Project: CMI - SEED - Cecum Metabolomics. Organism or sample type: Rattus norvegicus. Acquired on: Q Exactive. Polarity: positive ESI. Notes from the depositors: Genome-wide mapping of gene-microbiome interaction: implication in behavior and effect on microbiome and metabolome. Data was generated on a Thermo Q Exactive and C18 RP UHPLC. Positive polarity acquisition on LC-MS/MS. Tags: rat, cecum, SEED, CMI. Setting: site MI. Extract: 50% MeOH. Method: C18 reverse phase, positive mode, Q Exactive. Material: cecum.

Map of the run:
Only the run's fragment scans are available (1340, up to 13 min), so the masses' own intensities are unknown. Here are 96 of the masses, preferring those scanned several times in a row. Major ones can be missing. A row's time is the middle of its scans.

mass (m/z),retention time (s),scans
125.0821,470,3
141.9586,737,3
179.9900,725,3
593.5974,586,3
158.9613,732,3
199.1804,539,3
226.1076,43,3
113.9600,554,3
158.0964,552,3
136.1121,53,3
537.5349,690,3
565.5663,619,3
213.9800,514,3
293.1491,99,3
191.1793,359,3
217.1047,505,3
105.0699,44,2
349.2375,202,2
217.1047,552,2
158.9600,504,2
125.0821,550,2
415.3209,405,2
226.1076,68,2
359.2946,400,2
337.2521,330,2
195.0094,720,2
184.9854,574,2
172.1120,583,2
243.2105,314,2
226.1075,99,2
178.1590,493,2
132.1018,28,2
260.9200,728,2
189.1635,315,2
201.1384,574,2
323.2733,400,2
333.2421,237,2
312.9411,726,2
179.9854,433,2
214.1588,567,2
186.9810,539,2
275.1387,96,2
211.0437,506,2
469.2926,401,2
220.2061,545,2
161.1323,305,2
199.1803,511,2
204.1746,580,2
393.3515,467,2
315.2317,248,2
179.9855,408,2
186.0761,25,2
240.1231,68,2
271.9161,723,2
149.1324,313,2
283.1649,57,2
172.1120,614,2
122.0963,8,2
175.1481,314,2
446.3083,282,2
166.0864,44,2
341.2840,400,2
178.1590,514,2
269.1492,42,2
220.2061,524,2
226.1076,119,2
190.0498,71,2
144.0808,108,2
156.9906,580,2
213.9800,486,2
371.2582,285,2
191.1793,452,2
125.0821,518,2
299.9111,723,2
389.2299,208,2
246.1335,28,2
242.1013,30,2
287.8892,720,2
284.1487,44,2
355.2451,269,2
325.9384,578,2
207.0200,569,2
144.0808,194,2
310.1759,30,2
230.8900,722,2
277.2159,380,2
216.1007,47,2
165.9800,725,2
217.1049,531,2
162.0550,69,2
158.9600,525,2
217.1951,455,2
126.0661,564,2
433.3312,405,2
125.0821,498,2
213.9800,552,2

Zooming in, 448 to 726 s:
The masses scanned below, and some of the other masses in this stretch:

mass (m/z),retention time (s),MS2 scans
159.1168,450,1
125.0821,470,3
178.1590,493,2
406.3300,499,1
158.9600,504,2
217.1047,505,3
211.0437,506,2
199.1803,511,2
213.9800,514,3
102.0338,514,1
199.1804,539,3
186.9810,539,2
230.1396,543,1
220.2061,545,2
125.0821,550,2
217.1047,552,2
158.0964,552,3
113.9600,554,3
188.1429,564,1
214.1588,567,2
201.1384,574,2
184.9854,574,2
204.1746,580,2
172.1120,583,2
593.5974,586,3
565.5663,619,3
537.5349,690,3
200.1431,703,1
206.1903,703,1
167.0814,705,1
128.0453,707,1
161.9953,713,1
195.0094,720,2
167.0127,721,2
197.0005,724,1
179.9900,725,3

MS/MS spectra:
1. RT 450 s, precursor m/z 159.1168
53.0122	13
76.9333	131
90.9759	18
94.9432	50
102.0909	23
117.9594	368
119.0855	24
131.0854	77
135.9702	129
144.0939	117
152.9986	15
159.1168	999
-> Composition C12H15+; not identified further. May be an in-source fragment.

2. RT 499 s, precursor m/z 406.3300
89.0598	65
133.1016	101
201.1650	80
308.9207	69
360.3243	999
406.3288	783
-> Losses from the precursor: CH2O2 to 360.3243. Low-mass fragments fit 133.1016 C10H13+, 89.0598 C4H9O2+.

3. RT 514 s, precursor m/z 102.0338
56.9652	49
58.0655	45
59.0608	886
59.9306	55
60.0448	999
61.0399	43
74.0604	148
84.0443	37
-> Unassigned.

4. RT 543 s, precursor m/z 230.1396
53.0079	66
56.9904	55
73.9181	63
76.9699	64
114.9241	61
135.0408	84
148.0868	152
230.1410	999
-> Ion formula probably C12H16N5+. A better scan would help confirm this.

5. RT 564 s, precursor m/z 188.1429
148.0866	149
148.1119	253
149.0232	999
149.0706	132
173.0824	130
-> Ion formula probably C13H18N+. A better scan would help confirm this. Much of the strong signal is not assigned to this ion.

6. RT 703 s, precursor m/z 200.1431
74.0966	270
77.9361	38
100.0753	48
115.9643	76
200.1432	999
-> Ion formula probably C14H18N+.
Fragment ions: m/z 74.0966 C4H12N+; m/z 200.1432 precursor

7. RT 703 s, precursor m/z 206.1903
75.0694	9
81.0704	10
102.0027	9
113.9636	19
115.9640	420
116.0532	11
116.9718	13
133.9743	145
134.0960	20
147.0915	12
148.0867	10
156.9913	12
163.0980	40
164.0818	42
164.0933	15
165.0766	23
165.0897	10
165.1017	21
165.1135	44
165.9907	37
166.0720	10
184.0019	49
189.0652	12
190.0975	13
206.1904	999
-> No confident match or formula.

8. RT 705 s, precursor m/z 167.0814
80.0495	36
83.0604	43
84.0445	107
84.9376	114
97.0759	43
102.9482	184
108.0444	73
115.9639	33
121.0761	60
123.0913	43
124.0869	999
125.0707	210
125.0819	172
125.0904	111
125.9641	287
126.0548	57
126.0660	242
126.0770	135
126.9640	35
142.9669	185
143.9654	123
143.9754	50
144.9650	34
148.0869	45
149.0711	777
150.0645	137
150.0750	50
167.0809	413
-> Ion formula probably C8H11N2O2+. The call may need more than this one scan. Much of the strong signal is not assigned to this ion.

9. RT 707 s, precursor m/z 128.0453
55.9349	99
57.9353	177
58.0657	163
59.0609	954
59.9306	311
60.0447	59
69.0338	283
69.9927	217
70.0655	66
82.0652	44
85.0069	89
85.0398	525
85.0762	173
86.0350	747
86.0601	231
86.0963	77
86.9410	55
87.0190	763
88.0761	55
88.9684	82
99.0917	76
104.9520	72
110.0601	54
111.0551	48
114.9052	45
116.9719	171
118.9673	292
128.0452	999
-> Ion formula probably C4H6N3O2+.

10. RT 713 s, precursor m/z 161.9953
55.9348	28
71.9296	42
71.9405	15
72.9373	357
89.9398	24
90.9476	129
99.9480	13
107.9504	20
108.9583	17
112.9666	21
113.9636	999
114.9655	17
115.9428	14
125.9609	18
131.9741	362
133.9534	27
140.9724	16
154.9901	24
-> Reads as inorganic or metal-containing ion.

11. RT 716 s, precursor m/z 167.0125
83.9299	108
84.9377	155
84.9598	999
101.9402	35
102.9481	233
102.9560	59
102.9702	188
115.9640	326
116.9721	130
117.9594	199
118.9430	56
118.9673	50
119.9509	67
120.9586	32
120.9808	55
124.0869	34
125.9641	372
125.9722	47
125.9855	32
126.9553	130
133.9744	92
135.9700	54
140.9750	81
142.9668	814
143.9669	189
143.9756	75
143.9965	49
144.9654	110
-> Reads as inorganic or metal-containing ion.

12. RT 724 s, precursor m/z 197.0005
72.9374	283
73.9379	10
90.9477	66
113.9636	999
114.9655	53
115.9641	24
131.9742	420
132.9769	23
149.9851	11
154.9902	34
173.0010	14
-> Reads as inorganic or metal-containing ion.

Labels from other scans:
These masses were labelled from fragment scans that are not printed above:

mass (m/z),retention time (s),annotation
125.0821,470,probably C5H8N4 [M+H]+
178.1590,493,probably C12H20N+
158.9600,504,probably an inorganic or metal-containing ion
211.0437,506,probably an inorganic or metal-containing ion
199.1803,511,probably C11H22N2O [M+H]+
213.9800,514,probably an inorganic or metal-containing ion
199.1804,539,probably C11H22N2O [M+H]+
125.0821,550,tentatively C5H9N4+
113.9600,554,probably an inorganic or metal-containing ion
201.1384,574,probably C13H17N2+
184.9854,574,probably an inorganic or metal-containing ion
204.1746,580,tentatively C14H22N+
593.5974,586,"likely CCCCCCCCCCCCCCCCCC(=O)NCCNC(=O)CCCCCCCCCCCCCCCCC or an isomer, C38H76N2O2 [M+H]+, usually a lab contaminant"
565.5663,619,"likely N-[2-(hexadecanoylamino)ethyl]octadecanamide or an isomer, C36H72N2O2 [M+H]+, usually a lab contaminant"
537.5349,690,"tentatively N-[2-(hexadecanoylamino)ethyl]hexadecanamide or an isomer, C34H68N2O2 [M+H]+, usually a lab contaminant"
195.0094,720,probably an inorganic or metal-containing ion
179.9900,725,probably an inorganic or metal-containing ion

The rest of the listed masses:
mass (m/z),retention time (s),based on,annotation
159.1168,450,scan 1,probably C12H15+
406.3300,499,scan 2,not assigned
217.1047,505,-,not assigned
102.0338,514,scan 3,not assigned
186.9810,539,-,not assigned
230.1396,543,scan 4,tentatively C12H16N5+
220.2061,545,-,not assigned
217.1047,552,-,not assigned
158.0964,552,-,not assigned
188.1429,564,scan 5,tentatively C13H18N+ (the spectrum may be mixed)
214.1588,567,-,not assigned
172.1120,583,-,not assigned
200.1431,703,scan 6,tentatively C14H18N+
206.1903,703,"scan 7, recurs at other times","not assigned (perhaps background, or a peak's tail)"
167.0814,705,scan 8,tentatively C8H11N2O2+ (the spectrum may be mixed)
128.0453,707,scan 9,tentatively C4H6N3O2+
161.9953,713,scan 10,probably an inorganic or metal-containing ion
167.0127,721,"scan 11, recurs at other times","probably an inorganic or metal-containing ion (perhaps background, or a peak's tail)"
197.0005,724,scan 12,probably an inorganic or metal-containing ion